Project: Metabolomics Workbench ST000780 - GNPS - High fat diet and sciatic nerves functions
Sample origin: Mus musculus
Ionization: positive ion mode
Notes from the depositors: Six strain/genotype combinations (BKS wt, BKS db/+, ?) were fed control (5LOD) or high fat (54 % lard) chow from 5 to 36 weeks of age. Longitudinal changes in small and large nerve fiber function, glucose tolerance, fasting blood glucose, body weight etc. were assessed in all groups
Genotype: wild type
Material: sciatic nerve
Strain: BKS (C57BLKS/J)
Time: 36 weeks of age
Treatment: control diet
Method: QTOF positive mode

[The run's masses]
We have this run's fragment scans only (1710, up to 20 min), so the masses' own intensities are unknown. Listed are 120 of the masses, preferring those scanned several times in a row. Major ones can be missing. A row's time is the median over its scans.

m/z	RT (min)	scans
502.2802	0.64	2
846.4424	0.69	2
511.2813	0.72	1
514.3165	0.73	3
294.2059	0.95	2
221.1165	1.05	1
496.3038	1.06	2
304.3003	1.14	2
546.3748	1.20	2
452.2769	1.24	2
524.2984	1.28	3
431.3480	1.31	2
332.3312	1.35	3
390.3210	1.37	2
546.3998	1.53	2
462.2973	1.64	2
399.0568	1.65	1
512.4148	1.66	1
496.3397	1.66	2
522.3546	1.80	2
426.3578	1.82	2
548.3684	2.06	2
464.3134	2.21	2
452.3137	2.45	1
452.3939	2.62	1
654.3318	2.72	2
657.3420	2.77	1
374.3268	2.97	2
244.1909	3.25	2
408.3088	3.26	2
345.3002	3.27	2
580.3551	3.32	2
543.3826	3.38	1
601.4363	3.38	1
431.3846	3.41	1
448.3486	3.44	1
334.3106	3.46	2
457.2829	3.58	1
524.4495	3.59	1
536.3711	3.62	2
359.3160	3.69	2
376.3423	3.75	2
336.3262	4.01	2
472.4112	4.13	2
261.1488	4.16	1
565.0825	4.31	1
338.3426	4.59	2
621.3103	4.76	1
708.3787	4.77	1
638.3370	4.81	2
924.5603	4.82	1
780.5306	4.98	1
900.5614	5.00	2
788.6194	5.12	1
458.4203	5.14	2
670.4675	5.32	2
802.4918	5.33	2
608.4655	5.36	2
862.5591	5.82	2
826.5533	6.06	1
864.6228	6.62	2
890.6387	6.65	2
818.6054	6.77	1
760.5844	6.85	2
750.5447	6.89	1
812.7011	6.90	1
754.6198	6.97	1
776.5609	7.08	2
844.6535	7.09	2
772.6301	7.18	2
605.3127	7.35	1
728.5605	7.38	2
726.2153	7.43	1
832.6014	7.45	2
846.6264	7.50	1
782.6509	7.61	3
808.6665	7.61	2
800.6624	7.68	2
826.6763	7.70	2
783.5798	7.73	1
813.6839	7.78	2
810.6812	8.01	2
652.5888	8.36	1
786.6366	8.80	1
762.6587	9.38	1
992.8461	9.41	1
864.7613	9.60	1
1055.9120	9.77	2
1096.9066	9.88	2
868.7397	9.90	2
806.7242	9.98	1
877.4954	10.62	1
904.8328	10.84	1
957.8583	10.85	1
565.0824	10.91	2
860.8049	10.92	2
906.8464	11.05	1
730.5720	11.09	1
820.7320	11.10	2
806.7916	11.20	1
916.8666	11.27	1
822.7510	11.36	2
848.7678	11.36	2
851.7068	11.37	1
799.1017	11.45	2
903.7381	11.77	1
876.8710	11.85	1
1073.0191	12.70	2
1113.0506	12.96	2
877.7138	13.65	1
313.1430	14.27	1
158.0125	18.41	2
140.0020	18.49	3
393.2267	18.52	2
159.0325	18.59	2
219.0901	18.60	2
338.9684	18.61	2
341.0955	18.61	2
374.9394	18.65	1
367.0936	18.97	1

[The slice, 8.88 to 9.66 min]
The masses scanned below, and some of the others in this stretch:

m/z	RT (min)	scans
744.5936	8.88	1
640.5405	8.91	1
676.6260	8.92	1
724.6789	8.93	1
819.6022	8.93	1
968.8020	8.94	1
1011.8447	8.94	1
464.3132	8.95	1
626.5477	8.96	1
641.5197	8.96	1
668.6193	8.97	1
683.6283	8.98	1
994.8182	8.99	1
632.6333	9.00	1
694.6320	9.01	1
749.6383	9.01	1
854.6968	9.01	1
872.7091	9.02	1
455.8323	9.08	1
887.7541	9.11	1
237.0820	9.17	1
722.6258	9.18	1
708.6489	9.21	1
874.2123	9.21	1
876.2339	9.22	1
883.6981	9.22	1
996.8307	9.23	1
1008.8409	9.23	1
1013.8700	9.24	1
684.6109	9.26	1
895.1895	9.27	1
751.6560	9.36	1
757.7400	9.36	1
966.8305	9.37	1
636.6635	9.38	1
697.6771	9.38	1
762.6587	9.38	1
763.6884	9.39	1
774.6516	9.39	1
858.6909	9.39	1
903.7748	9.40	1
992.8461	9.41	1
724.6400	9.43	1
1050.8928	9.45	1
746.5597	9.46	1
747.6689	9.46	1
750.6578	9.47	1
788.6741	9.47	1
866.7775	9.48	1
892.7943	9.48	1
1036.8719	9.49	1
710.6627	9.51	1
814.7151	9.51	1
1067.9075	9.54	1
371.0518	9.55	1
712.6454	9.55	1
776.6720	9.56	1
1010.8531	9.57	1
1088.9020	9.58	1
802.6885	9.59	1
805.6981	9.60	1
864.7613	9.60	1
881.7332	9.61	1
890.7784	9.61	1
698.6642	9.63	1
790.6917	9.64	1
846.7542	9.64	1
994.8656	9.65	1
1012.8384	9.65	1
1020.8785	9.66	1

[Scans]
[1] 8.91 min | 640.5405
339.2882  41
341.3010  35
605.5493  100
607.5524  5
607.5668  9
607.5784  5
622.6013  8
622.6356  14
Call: Likely inorganic or metal-containing ion.

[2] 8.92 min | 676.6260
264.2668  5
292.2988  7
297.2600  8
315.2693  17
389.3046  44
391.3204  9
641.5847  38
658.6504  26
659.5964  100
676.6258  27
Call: Tentative composition C43H82NO4+.
Assigned peaks: 676.6258 C43H82NO4+ (precursor) | 659.5964 C43H79O4+ | 641.5847 C43H77O3+ | 391.3204 C25H43O3+ | 315.2693 C22H35O+ | 297.2600 C22H33+ | 292.2988 C20H38N+

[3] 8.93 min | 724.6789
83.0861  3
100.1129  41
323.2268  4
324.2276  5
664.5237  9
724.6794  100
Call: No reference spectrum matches. No formula scored well. Low-mass fragments fit 100.1129 C6H14N+, 83.0861 C6H11+.

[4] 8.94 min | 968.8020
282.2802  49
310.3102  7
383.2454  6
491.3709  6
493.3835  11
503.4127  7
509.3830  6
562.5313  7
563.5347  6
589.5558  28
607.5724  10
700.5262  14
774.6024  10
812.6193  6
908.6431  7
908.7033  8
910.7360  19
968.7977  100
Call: Likely formula C57H110NO8P ([M+H]+, ion C57H111NO8P+). Likely class: Glycerophospholipids.
Assigned peaks: 968.7977 C57H111NO8P+ (precursor) | 910.7360 C54H103O8P+• | 812.6193 C46H87NO8P+ | 774.6024 C43H85NO8P+ | 700.5262 C39H75NO7P+ | 589.5558 C39H73O3+ | 562.5313 C33H73NO3P+ | 503.4127 C32H55O4+ | 310.3102 C20H40NO+ | 282.2802 C18H36NO+
Candidates for C57H110NO8P [M+H]+, with the chance of each: CCCCCCCCC=CCCCCCCCC(=O)OC(COC=CCCCCCCCCCCCCCCCC)COP(=O)(O)OCCNC(=O)CCCCCCCCCCCCCCC: 23% | CCCCCCCCC=CCCCCCCCCCC(=O)OC(COC=CCCCCCCCCCCCCCC)COP(=O)(O)OCCNC(=O)CCCCCCCCCCCCCCC: 6% | CCCCCCC=CCCCCCCCCCC(=O)OC(COC=CCCCCCCCCCCCCCCCC)COP(=O)(O)OCCNC(=O)CCCCCCCCCCCCCCC: 4% | CCCCCCCCCCCC=CCCCCC(=O)OC(COC=CCCCCCCCCCCCCCCCC)COP(=O)(O)OCCNC(=O)CCCCCCCCCCCCCCC: 3% | CCCCCCC=CCCCCCCCC(=O)OC(COC=CCCCCCCCCCCCCCCCCCC)COP(=O)(O)OCCNC(=O)CCCCCCCCCCCCCCC: 3% | not listed: 61%

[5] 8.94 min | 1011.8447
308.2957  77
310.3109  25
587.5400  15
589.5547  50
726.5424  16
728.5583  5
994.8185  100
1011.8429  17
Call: Likely formula C59H112NO8P ([M+NH4]+, ion C59H116N2O8P+).
Assigned peaks: 1011.8429 C59H116N2O8P+ (precursor) | 994.8185 C59H113NO8P+ | 728.5583 C41H79NO7P+ | 726.5424 C41H77NO7P+ | 310.3109 C20H40NO+ | 308.2957 C20H38NO+
Candidates for C59H112NO8P [M+NH4]+, with the chance of each: CCCCCC=CCC=CCCCCCCCC(=O)OC(COCCCCCCCCCCCCCCCCCC)COP(=O)(O)OCCNC(=O)CCCCCCCC=CCCCCCCCC: 27% | not listed: 73%

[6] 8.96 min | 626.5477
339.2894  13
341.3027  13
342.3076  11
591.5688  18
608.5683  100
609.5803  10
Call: Likely inorganic or metal-containing ion.

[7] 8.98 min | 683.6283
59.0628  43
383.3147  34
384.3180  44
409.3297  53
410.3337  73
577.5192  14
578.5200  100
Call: Tentative composition C44H84NaO3+. Another ion of the same compound would help confirm this. Some main peaks are unassigned, so the spectrum may be mixed.

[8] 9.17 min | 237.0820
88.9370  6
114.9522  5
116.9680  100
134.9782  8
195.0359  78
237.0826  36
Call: Likely inorganic or metal-containing ion.

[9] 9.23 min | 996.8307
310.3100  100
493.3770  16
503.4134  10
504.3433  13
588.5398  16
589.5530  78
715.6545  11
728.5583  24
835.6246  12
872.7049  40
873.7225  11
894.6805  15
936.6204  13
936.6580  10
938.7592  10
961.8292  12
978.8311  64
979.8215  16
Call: Tentative composition C59H115NO8P+.
Assigned peaks: 978.8311 C59H113NO7P+ | 938.7592 C55H105NO8P+ | 728.5583 C41H79NO7P+ | 589.5530 C39H73O3+ | 310.3100 C20H40NO+

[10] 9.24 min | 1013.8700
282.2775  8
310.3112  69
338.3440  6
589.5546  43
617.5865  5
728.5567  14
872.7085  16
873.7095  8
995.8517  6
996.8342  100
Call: Tentative composition C59H118N2O8P+.
Assigned peaks: 996.8342 C59H115NO8P+ | 995.8517 C59H116N2O7P+ | 873.7095 C49H98N2O8P+ | 872.7085 C50H99NO8P+ | 728.5567 C41H79NO7P+ | 338.3440 C22H44NO+ | 310.3112 C20H40NO+
Candidates for C59H114NO8P [M+NH4]+, with the chance of each: CCCCCCCCC=CCCCCCCCCOCC(COP(=O)(O)OCCNC(=O)CCCCCCCCCCCCCCCCC)OC(=O)CCCCCCCC=CCCCCCCCC: 15% | not listed: 85%

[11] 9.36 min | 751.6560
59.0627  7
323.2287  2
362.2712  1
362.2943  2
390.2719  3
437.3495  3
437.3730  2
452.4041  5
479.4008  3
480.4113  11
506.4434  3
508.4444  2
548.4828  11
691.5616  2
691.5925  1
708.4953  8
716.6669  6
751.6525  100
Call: Composition C45H87N2O6+; not identified further. Another ion of the same compound would help confirm this.

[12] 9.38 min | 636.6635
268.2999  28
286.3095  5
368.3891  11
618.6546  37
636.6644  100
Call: [M+H]+ of C42H85NO2; a weak lead is N-[(2S,3R)-3-hydroxyoctadecan-2-yl]tetracosanamide, CCCCCCCCCCCCCCCCCCCCCCCC(=O)NC(C)C(O)CCCCCCCCCCCCCCC or something close to it.
Assigned peaks: 636.6644 C42H86NO2+ (precursor) | 618.6546 C42H84NO+ | 368.3891 C24H50NO+ | 286.3095 C18H40NO+ | 268.2999 C18H38N+

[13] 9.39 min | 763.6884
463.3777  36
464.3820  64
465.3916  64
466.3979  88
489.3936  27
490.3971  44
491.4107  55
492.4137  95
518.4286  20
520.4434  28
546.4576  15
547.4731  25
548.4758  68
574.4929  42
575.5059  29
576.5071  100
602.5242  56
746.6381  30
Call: Tentative composition C47H91N2O5+. Another ion of the same compound would help confirm this.

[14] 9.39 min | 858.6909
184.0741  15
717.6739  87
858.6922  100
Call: Tentative composition C49H97NO8P+. Likely class: Glycerophospholipids.
Assigned peaks: 858.6922 C49H97NO8P+ (precursor) | 717.6739 C47H89O4+ | 184.0741 C5H15NO4P+

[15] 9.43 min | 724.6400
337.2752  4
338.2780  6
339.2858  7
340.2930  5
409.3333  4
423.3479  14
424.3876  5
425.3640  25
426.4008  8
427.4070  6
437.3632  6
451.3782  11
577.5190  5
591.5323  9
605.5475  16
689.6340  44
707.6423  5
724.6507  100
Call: Composition C44H86NO6+; not identified further.
Assigned peaks: 724.6507 C44H86NO6+ (precursor) | 689.6340 C44H83NO4+• | 605.5475 C39H73O4+ | 591.5323 C38H71O4+ | 577.5190 C37H69O4+ | 451.3782 C28H51O4+ | 437.3632 C27H49O4+ | 425.3640 C26H49O4+ | 423.3479 C26H47O4+ | 409.3333 C25H45O4+ | 337.2752 C21H37O3+

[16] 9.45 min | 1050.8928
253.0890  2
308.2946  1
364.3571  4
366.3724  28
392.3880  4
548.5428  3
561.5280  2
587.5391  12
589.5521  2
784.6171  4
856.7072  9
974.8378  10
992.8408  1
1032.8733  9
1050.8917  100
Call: Likely formula C63H119NO10 ([M+H]+, ion C63H120NO10+). This scan alone may not settle the call.
Assigned peaks: 1050.8917 C63H120NO10+ (precursor) | 974.8378 C60H112NO8+ | 587.5391 C39H71O3+ | 392.3880 C26H50NO+ | 366.3724 C24H48NO+ | 364.3571 C24H46NO+ | 308.2946 C20H38NO+
Candidates for C63H119NO10 [M+H]+, with the chance of each: CCCCCCCCC=CCCCCCC(=O)OC1C(OCC(NC(=O)C(O)CCCCCCCCCCCCCCCCCCCCCC)C(O)C=CCCCCCCCCCCCC)OC(CO)C(O)C1O: 27% | CCCCCCCCCC=CCCCCCC(=O)OC1C(OCC(NC(=O)C(O)CCCCCCCCCCCCCCCCCCCC)C(O)C=CCCCCCCCCCCCCC)OC(CO)C(O)C1O: 3% | not listed: 70%

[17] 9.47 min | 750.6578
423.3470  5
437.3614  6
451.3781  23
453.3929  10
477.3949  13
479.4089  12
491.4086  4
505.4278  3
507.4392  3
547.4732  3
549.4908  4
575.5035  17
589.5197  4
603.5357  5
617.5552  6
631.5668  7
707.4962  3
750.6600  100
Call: Composition C46H88NO6+; not identified further. Likely class: Glycerolipids.
Assigned peaks: 750.6600 C46H88NO6+ (precursor) | 631.5668 C41H75O4+ | 603.5357 C39H71O4+ | 589.5197 C38H69O4+ | 575.5035 C37H67O4+ | 549.4908 C35H65O4+ | 547.4732 C35H63O4+ | 507.4392 C32H59O4+ | 505.4278 C32H57O4+ | 491.4086 C31H55O4+ | 479.4089 C30H55O4+ | 477.3949 C30H53O4+ | 453.3929 C28H53O4+ | 451.3781 C28H51O4+ | 437.3614 C27H49O4+ | 423.3470 C26H47O4+

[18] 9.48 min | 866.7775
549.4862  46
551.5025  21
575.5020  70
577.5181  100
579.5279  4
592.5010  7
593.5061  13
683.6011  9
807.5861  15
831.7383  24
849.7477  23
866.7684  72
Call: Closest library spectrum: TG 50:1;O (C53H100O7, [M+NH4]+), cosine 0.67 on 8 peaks; too weak to name it. No formula scored well.

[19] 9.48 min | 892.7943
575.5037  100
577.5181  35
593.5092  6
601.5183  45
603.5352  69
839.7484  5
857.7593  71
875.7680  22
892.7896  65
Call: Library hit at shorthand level: TG 52:2;O | C55H102O7 | [M+NH4]+. Only the total of carbons and double bonds is known. Compound class: triacylglycerol.
Assigned peaks: 892.7896 C55H106NO7+ (precursor) | 603.5352 C39H71O4+ | 575.5037 C37H67O4+

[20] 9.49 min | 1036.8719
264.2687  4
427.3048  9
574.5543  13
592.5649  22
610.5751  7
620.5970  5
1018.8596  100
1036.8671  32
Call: Likely formula C62H117NO10 ([M+H]+, ion C62H118NO10+). Likely class: Sphingolipids.
Assigned peaks: 1036.8671 C62H118NO10+ (precursor) | 1018.8596 C62H116NO9+ | 620.5970 C40H78NO3+ | 610.5751 C38H76NO4+ | 592.5649 C38H74NO3+ | 574.5543 C38H72NO2+ | 427.3048 C24H43O6+ | 264.2687 C18H34N+

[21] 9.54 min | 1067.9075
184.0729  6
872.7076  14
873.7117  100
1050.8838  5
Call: Tentative composition C63H124N2O8P+.
Assigned peaks: 1050.8838 C63H121NO8P+ | 873.7117 C49H98N2O8P+ | 872.7076 C50H99NO8P+ | 184.0729 C5H15NO4P+

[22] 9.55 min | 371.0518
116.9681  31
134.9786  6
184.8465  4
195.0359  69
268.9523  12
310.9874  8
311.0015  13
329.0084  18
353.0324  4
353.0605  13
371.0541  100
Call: Likely metal adduct ion. This scan alone may not settle the call.

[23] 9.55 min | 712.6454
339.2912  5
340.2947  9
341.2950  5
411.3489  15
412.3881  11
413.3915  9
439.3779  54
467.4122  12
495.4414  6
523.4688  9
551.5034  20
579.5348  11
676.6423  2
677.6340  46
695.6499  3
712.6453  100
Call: Composition C43H86NO6+; not identified further. Likely class: Glycerolipids.
Assigned peaks: 712.6453 C43H86NO6+ (precursor) | 579.5348 C37H71O4+ | 551.5034 C35H67O4+ | 495.4414 C31H59O4+ | 467.4122 C29H55O4+ | 439.3779 C27H51O4+ | 411.3489 C25H47O4+ | 339.2912 C21H39O3+

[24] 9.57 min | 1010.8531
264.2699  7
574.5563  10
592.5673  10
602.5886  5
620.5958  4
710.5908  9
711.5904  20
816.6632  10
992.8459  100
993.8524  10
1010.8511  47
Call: Likely formula C60H115NO10 ([M+H]+, ion C60H116NO10+). Likely class: Sphingolipids.
Assigned peaks: 1010.8511 C60H116NO10+ (precursor) | 992.8459 C60H114NO9+ | 816.6632 C46H90NO10+ | 710.5908 C42H80NO7+ | 620.5958 C40H78NO3+ | 602.5886 C40H76NO2+ | 592.5673 C38H74NO3+ | 574.5563 C38H72NO2+ | 264.2699 C18H34N+
Candidates for C60H115NO10 [M+H]+, with the chance of each: CCCCCCCCCCCCCC=CC(O)C(COC1OC(CO)C(O)C(O)C1OC(=O)CCCCCCCCCCCCCCC)NC(=O)C(O)CCCCCCCCCCCCCCCCCC: 27% | CCCCCCCCCCCC=CC(O)C(COC1OC(CO)C(O)C(O)C1OC(=O)CCCCCCCCCCCCCCC)NC(=O)C(O)CCCCCCCCCCCCCCCCCCCC: 3% | not listed: 70%

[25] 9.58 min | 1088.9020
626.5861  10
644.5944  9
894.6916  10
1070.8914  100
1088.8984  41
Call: Likely formula C66H121NO10 ([M+H]+, ion C66H122NO10+). Likely class: Sphingolipids.
Assigned peaks: 1088.8984 C66H122NO10+ (precursor) | 1070.8914 C66H120NO9+ | 626.5861 C42H76NO2+
Candidates for C66H121NO10 [M+H]+, with the chance of each: CCCCCC=CCC=CCCCCCCCCCCCCC(O)C(=O)NC(COC1OC(CO)C(O)C(O)C1OC(=O)CCCCCCCCCC=CCCCCCC)C(O)C=CCCCCCCCCCCCCC: 28% | CCCCCC=CCC=CCCCCCCCCCCCCCCC(O)C(=O)NC(COC1OC(CO)C(O)C(O)C1OC(=O)CCCCCCCCCC=CCCCCCC)C(O)C=CCCCCCCCCCCC: 4% | not listed: 68%

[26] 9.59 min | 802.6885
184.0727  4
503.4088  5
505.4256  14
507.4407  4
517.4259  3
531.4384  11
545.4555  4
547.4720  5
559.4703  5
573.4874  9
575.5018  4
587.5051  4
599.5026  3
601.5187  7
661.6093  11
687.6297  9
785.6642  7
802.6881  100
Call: [M+NH4]+ of TG 47:4, C50H88O6 (rule-based lipid annotation).
Assigned peaks: 802.6881 C50H92NO6+ (precursor) | 785.6642 C50H89O6+ | 687.6297 C45H83O4+ | 601.5187 C39H69O4+ | 599.5026 C39H67O4+ | 587.5051 C38H67O4+ | 575.5018 C37H67O4+ | 573.4874 C37H65O4+ | 559.4703 C36H63O4+ | 547.4720 C35H63O4+ | 545.4555 C35H61O4+ | 531.4384 C34H59O4+ | 517.4259 C33H57O4+ | 507.4407 C32H59O4+ | 505.4256 C32H57O4+ | 503.4088 C32H55O4+

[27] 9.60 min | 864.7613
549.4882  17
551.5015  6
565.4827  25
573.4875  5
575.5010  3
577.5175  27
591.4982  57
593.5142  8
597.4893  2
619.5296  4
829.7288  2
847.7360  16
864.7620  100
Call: Tentative composition C53H102NO7+.
Assigned peaks: 864.7620 C53H102NO7+ (precursor) | 847.7360 C53H99O7+ | 829.7288 C53H97O6+ | 619.5296 C39H71O5+ | 593.5142 C37H69O5+ | 591.4982 C37H67O5+ | 577.5175 C37H69O4+ | 575.5010 C37H67O4+ | 565.4827 C35H65O5+ | 551.5015 C35H67O4+ | 549.4882 C35H65O4+

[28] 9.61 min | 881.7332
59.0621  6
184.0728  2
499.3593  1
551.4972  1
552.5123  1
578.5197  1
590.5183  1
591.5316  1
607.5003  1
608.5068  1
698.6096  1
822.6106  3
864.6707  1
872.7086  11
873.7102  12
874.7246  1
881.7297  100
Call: Tentative composition C55H97N2O6+. Another ion of the same compound would help confirm this.

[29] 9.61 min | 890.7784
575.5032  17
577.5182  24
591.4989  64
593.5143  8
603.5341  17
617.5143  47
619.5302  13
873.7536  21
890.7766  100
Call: Tentative composition C55H104NO7+.
Assigned peaks: 890.7766 C55H104NO7+ (precursor) | 873.7536 C55H101O7+ | 619.5302 C39H71O5+ | 617.5143 C39H69O5+ | 603.5341 C39H71O4+ | 593.5143 C37H69O5+ | 591.4989 C37H67O5+ | 577.5182 C37H69O4+ | 575.5032 C37H67O4+

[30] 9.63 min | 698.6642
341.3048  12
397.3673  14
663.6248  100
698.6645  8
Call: Composition C43H88NO5+; not identified further.

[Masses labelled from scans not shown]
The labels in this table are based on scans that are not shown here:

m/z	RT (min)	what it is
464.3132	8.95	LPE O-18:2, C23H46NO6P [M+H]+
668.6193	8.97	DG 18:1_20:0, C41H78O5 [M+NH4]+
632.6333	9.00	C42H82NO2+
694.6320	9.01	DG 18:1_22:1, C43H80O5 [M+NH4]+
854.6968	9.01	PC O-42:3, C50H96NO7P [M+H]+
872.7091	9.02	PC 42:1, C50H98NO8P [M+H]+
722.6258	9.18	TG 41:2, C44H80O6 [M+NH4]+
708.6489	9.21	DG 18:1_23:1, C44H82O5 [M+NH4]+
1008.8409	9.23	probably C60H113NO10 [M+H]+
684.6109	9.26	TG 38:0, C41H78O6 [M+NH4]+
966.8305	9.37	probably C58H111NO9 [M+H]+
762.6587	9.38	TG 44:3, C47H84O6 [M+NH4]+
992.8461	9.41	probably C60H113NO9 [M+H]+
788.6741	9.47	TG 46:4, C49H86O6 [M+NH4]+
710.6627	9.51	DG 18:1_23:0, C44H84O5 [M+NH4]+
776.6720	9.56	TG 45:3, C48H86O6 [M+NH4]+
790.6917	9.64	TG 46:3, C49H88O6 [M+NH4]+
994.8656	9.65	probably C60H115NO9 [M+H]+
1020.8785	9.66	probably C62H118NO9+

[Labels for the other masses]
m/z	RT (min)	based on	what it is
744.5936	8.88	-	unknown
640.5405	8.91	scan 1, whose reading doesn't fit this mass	unknown
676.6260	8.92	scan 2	tentatively C43H82NO4+
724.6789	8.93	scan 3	unknown
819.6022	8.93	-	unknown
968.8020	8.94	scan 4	probably C57H110NO8P [M+H]+
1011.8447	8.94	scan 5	probably C59H112NO8P [M+NH4]+
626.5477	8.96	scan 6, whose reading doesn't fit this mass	unknown
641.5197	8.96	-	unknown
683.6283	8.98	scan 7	tentatively C44H84NaO3+ (the spectrum may be mixed)
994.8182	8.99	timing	probably [M+H]+ of the molecule that gives 1011.8447 (C59H112NO8P)
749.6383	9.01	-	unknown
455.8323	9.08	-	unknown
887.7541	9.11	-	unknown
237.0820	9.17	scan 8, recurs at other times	probably an inorganic or metal-containing ion (perhaps background, or a peak's tail)
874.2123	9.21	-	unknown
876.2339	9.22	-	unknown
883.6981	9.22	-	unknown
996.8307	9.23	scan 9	tentatively C59H115NO8P+
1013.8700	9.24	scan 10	tentatively C59H118N2O8P+
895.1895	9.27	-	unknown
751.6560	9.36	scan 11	probably C45H87N2O6+
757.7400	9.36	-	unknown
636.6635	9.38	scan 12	tentatively N-[(2S,3R)-3-hydroxyoctadecan-2-yl]tetracosanamide or an isomer, C42H85NO2 [M+H]+
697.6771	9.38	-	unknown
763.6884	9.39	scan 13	tentatively C47H91N2O5+
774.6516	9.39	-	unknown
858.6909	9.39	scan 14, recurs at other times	tentatively C49H97NO8P+ (perhaps background, or a peak's tail)
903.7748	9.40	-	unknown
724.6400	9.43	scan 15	C44H86NO6+
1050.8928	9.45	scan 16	probably C63H119NO10 [M+H]+
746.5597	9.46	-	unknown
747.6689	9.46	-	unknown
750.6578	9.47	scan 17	C46H88NO6+
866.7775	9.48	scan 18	unknown
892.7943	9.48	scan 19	putatively TG 52:2;O, C55H102O7 [M+NH4]+
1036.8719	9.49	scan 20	probably C62H117NO10 [M+H]+
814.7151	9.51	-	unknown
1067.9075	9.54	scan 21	tentatively C63H124N2O8P+
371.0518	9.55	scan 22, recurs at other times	probably a metal adduct ion (perhaps background, or a peak's tail)
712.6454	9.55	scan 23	C43H86NO6+
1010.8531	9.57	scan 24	probably C60H115NO10 [M+H]+
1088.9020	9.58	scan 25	probably C66H121NO10 [M+H]+
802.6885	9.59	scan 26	TG 47:4, C50H88O6 [M+NH4]+
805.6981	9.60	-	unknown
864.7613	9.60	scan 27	tentatively C53H102NO7+
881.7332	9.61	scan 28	tentatively C55H97N2O6+
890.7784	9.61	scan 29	tentatively C55H104NO7+
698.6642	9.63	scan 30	probably C43H88NO5+
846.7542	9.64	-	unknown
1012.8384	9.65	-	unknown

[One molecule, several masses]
- At 8.94 min, 2 masses probably come from one molecule, C59H112NO8P: 1011.8447 [M+NH4]+ and 994.8182 [M+H]+.